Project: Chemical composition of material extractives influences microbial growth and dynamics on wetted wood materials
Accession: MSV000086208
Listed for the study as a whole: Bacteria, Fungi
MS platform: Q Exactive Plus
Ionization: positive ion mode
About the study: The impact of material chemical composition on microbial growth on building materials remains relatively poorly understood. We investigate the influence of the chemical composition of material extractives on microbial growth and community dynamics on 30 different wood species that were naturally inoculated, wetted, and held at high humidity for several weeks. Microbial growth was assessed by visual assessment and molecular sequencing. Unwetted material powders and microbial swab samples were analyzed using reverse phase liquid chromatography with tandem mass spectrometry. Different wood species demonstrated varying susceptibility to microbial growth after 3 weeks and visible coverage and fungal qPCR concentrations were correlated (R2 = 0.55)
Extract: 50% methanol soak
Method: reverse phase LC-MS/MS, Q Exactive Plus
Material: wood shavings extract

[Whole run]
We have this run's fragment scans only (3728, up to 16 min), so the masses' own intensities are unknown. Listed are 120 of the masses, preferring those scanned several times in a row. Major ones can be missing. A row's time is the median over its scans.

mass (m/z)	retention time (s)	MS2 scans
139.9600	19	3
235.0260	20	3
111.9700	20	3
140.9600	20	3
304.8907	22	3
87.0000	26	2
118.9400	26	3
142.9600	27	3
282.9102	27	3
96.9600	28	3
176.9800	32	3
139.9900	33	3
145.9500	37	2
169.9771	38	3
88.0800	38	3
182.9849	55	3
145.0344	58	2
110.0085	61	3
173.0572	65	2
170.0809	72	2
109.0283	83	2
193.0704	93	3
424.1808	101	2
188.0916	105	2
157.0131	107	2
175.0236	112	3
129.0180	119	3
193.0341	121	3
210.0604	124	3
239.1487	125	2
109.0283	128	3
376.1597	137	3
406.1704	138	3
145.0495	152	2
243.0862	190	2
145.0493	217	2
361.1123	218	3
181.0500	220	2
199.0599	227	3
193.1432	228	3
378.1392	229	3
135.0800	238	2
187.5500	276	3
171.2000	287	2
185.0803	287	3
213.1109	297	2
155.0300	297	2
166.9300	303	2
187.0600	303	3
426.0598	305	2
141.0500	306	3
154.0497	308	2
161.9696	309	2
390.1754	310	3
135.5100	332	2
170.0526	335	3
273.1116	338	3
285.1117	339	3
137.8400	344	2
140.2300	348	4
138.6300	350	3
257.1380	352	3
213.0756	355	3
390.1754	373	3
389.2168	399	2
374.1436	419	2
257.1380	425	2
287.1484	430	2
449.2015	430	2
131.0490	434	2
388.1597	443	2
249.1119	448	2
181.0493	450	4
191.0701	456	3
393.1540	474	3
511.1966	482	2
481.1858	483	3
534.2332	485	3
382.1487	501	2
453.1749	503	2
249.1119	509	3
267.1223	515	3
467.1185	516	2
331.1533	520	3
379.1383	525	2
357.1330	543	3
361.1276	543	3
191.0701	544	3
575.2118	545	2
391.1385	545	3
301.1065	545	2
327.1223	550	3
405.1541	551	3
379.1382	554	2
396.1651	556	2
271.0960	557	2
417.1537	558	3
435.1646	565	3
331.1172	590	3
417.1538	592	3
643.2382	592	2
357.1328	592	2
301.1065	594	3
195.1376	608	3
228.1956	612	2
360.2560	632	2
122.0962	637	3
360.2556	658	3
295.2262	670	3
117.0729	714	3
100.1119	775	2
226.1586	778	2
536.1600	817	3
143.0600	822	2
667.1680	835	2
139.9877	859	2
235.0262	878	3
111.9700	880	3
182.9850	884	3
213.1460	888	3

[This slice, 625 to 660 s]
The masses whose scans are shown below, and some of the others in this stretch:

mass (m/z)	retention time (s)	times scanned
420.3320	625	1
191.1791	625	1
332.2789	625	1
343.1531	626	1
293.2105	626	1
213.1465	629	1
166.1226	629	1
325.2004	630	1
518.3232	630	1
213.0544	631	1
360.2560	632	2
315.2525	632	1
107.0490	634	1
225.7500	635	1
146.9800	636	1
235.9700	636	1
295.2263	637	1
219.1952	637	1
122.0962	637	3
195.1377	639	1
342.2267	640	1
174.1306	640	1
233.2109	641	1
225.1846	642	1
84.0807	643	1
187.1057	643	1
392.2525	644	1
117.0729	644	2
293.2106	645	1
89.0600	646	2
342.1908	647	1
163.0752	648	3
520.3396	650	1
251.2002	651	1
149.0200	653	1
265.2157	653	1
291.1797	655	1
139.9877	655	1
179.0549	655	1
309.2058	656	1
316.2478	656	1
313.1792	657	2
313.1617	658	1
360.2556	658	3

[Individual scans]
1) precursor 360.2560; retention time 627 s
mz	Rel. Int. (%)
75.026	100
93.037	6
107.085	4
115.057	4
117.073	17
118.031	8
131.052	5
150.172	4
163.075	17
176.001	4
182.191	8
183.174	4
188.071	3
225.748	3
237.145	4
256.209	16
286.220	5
Candidate ion formulas, none certain: C19H38NO3S+, score 0.88. If right, neutral C19H37NO3S, [M+H]+. Assuming C19H38NO3S+: assigned ions: 286.220 C16H32NOS+, 256.209 C15H30NS+, 183.174 C12H23O+, 163.075 C10H11O2+, 131.052 C6H11OS+, 118.031 C4H8NOS+, 117.073 C6H13S+, 93.037 C3H9OS+, 75.026 C3H7S+. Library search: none.

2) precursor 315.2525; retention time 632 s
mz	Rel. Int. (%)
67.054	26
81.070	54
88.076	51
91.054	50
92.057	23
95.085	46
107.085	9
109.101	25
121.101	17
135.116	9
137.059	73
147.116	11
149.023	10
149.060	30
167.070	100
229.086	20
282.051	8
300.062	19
C18H35O4+; most likely C18H34O4 as [M+H]+. No structure assigned. Estimated probability 0.96. Class: Fatty Acyls.
Peak assignments: m/z 67.054 C5H7+ | m/z 81.070 C6H9+ | m/z 91.054 C7H7+ | m/z 95.085 C7H11+ | m/z 107.085 C8H11+ | m/z 109.101 C8H13+ | m/z 121.101 C9H13+ | m/z 135.116 C10H15+ | m/z 137.059 C8H9O2+ | m/z 147.116 C11H15+

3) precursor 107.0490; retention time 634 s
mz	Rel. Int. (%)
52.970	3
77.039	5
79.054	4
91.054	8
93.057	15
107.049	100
The ion is C7H7O+.

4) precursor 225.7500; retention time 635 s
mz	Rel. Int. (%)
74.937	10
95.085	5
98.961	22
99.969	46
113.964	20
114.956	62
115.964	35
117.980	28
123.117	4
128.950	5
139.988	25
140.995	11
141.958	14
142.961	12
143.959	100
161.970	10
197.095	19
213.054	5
Likely inorganic or metal-containing ion. Estimated probability 0.80.

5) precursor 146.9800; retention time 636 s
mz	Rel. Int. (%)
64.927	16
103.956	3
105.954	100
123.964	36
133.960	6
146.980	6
Likely inorganic or metal-containing ion. Estimated probability 0.80.

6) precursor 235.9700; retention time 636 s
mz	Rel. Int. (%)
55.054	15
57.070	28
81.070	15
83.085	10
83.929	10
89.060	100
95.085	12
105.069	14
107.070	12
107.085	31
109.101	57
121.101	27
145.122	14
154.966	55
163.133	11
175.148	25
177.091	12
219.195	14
No formula scored well. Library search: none.

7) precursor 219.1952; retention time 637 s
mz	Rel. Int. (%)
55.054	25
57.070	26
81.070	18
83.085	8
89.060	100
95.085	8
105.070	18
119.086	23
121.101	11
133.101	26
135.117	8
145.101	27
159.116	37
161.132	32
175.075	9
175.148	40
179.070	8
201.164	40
C12H27O3+; most likely C12H26O3 as [M+H]+. No structure assigned.

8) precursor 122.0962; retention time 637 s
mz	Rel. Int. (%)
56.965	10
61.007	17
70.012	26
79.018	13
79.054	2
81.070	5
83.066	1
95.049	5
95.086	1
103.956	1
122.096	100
Ion formula probably C8H12N+. Another ion of the same compound would help confirm this.

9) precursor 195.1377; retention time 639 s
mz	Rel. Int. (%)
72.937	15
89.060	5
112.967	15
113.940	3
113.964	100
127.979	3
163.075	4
C12H19O2+; most likely C12H18O2 as [M+H]+. No structure assigned. Much of the strong signal is not assigned to this ion.

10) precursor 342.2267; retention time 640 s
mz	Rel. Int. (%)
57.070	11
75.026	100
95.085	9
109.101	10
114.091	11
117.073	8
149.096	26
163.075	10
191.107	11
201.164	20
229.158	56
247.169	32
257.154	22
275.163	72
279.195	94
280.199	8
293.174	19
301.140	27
C18H32NO5+; most likely C18H28O5 as [M+NH4]+. No structure assigned. Estimated probability 0.82.
Peak assignments: m/z 57.070 C4H9+ | m/z 95.085 C7H11+ | m/z 109.101 C8H13+ | m/z 149.096 C10H13O+ | m/z 163.075 C10H11O2+ | m/z 201.164 C15H21+ | m/z 229.158 C16H21O+ | m/z 247.169 C16H23O2+ | m/z 257.154 C17H21O2+ | m/z 275.163 C17H23O3+ | m/z 279.195 C17H27O3+ (loss of CH5NO2) | m/z 293.174 C17H25O4+

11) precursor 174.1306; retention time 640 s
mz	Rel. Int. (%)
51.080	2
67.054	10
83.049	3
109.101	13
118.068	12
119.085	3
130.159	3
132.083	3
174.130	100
The ion is C9H20NS+. Estimated probability 0.97.
Peak assignments: m/z 67.054 C5H7+ | m/z 109.101 C8H13+ | m/z 118.068 C5H12NS+ (loss of C4H8) | m/z 130.159 C8H20N+ (loss of CS) | m/z 132.083 C6H14NS+ (loss of C3H6) | m/z 174.130 C9H20NS+ precursor

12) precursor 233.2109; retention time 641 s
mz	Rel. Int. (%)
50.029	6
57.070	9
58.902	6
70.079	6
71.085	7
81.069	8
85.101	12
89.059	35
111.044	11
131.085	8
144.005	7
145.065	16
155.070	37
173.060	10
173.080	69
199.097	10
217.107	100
Ion formula probably C13H29O3+. This spectrum alone may not be enough to confirm it. Much of the strong signal is not assigned to this ion.

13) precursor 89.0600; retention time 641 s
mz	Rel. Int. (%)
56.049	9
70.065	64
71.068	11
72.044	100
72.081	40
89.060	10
No formula scored well. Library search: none.

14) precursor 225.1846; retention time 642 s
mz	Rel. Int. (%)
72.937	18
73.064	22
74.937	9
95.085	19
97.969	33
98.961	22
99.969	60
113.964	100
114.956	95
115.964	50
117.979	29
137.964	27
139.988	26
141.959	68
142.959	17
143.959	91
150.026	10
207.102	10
Ion formula probably C14H25O2+. Another ion of the same compound would help confirm this. Much of the strong signal is not assigned to this ion.

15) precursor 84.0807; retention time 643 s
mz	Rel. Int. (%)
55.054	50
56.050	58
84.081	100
C5H10N+; most likely C5H9N as [M+H]+. No structure assigned. Estimated probability 0.81.
Chance of each structure for C5H9N [M+H]+: 14% 1,2,3,6-Tetrahydropyridine, C1=CCNCC1 | 3% 2-methyl-1-pyrroline, CC1=NCCC1 | 83% not listed
Peak assignments: m/z 55.054 C4H7+ (loss of CH3N) | m/z 56.050 C3H6N+ (loss of C2H4) | m/z 84.081 C5H10N+ precursor

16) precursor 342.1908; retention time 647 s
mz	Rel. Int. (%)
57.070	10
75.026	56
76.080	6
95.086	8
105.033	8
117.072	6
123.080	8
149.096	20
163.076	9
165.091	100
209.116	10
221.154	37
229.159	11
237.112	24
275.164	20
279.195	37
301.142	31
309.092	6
Ion formula probably C17H28NO6+. This spectrum alone may not be enough to confirm it. Estimated probability 0.52.
Peak assignments: m/z 57.070 C4H9+ | m/z 95.086 C7H11+ | m/z 105.033 C7H5O+ | m/z 123.080 C8H11O+ | m/z 149.096 C10H13O+ | m/z 163.076 C10H11O2+ | m/z 165.091 C10H13O2+ | m/z 209.116 C12H17O3+ | m/z 221.154 C14H21O2+ | m/z 229.159 C16H21O+ | m/z 237.112 C13H17O4+

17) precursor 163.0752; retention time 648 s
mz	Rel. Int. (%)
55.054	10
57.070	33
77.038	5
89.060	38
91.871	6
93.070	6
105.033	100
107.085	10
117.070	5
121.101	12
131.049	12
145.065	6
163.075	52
The ion is C10H11O2+. Estimated probability 1.00.
Peak assignments: m/z 55.054 C4H7+ | m/z 77.038 C6H5+ (loss of C4H6O2) | m/z 93.070 C7H9+ (loss of C3H2O2) | m/z 105.033 C7H5O+ (loss of C3H6O) | m/z 107.085 C8H11+ (loss of C2O2) | m/z 117.070 C9H9+ (loss of CH2O2) | m/z 131.049 C9H7O+ (loss of CH4O) | m/z 145.065 C10H9O+ (loss of H2O) | m/z 163.075 C10H11O2+ precursor

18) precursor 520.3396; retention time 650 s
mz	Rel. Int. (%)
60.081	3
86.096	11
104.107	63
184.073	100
Fragments are those of a lysophosphatidylcholine. Mass fits LPC 18:2, C26H50NO7P, as [M+H]+. The chain is known only by its carbons and double bonds.
Peak assignments: m/z 86.096 C5H12N+ | m/z 104.107 C5H14NO+ | m/z 184.073 C5H15NO4P+

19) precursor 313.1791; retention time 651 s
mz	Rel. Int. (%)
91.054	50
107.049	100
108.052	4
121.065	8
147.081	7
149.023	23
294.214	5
Ion formula probably C20H25O3+. Estimated probability 0.85.
Peak assignments: m/z 91.054 C7H7+ | m/z 107.049 C7H7O+ | m/z 121.065 C8H9O+ | m/z 147.081 C10H11O+ | m/z 149.023 C8H5O3+

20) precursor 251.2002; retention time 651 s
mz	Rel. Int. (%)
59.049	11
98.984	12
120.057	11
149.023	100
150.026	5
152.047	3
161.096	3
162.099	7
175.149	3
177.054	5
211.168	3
The ion is C16H27O2+. A better scan would help confirm this. Much of the strong signal is not assigned to this ion.

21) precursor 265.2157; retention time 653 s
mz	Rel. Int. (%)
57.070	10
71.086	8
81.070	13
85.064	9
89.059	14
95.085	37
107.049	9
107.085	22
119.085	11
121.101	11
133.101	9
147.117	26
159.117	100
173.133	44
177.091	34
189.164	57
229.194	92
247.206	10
C17H29O2+; most likely C17H28O2 as [M+H]+. No structure assigned. Estimated probability 0.88.
Peak assignments: m/z 57.070 C4H9+ | m/z 71.086 C5H11+ | m/z 81.070 C6H9+ | m/z 85.064 C5H9O+ | m/z 95.085 C7H11+ | m/z 107.049 C7H7O+ | m/z 107.085 C8H11+ | m/z 119.085 C9H11+ | m/z 121.101 C9H13+ | m/z 133.101 C10H13+ | m/z 147.117 C11H15+ | m/z 189.164 C14H21+ (loss of C3H8O2) | m/z 229.194 C17H25+ (loss of 2 H2O) | m/z 247.206 C17H27O+ (loss of H2O)

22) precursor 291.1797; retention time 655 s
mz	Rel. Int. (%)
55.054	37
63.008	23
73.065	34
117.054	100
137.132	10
C14H27O6+; most likely C14H26O6 as [M+H]+. No structure assigned. Estimated probability 0.95.
Chance of each structure for C14H26O6 [M+H]+: 8% CC(OC(=O)OC(C)(C)C)C(C)OC(=O)OC(C)(C)C | 4% CC(C)COC(=O)OC(C)C(C)OC(=O)OCC(C)C | 4% butan-2-yl 3-butan-2-yloxycarbonyloxybutan-2-yl carbonate, CCC(C)OC(=O)OC(C)C(C)OC(=O)OC(C)CC | 84% not listed
Peak assignments: m/z 55.054 C4H7+ | m/z 63.008 CH3O3+ | m/z 73.065 C4H9O+ | m/z 117.054 C5H9O3+ | m/z 137.132 C10H17+

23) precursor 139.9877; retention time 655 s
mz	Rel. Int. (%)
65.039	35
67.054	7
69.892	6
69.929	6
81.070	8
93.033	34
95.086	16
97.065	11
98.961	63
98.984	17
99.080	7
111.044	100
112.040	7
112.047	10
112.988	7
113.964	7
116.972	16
Likely inorganic or metal-containing ion. A better scan would help confirm this. Estimated probability 0.77.

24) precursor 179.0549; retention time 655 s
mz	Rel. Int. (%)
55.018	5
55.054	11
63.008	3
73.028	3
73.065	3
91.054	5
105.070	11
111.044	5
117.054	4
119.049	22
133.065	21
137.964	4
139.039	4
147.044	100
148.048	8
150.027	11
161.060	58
C6H11O6+; most likely C6H10O6 as [M+H]+. No structure assigned. Much of the strong signal is not assigned to this ion.

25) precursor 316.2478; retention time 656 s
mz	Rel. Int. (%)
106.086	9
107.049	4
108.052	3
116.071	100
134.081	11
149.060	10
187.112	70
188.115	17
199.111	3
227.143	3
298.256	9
Ion formula probably C17H34NO4+. Estimated probability 0.80.
Peak assignments: m/z 106.086 C4H12NO2+ | m/z 116.071 C5H10NO2+ | m/z 134.081 C5H12NO3+ | m/z 149.060 C9H9O2+

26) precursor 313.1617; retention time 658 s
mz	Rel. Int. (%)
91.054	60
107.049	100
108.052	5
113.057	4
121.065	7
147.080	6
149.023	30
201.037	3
Elutes with scan 22, and together they fit one molecule, C14H26O6, as [M+H]+ there and [M+Na]+ here. Going by this scan only: Low-mass fragments fit 121.065 C8H9O+, 91.054 C7H7+. Candidate ion formulas, none certain: C14H26NaO6+, score 0.22. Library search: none.

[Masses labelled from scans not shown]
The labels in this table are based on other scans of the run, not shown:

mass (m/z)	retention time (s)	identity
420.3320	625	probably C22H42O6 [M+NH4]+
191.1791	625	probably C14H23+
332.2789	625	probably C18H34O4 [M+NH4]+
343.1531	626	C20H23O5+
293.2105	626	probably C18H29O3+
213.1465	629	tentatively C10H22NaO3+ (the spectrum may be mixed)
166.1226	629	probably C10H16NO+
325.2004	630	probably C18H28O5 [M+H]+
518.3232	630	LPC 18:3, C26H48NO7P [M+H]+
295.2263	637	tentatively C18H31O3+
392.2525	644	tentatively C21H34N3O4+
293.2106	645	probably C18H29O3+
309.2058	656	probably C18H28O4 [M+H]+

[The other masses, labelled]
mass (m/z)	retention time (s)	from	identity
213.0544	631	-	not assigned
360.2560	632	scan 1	not assigned
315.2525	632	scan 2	probably C18H34O4 [M+H]+
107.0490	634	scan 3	probably C7H7O+
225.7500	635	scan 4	probably an inorganic or metal-containing ion
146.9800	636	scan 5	probably an inorganic or metal-containing ion
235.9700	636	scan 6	not assigned
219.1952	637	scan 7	probably C12H26O3 [M+H]+
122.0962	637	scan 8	tentatively C8H12N+
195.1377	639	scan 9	probably C12H18O2 [M+H]+ (the spectrum may be mixed)
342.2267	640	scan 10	probably C18H28O5 [M+NH4]+
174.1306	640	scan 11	C9H20NS+
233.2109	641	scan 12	tentatively C13H29O3+ (the spectrum may be mixed)
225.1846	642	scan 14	tentatively C14H25O2+ (the spectrum may be mixed)
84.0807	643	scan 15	probably C5H9N [M+H]+
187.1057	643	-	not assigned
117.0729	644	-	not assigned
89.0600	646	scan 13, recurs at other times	not assigned (perhaps background, or a peak's tail)
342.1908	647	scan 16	tentatively C17H28NO6+
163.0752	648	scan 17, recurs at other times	C10H11O2+ (perhaps background, or a peak's tail)
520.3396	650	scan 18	LPC 18:2, C26H50NO7P [M+H]+
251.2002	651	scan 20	probably C16H27O2+ (the spectrum may be mixed)
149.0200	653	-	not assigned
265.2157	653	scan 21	probably C17H28O2 [M+H]+
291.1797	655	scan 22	probably C14H26O6 [M+H]+
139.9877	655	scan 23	probably an inorganic or metal-containing ion
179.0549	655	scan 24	probably C6H10O6 [M+H]+ (the spectrum may be mixed)
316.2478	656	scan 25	tentatively C17H34NO4+
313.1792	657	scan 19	tentatively C20H25O3+
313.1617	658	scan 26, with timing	probably [M+Na]+ of the molecule that gives 291.1797 (C14H26O6)
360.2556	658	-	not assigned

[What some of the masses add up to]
- At 655 s, 2 masses probably come from one molecule, C14H26O6: 291.1797 [M+H]+ and 313.1617 [M+Na]+.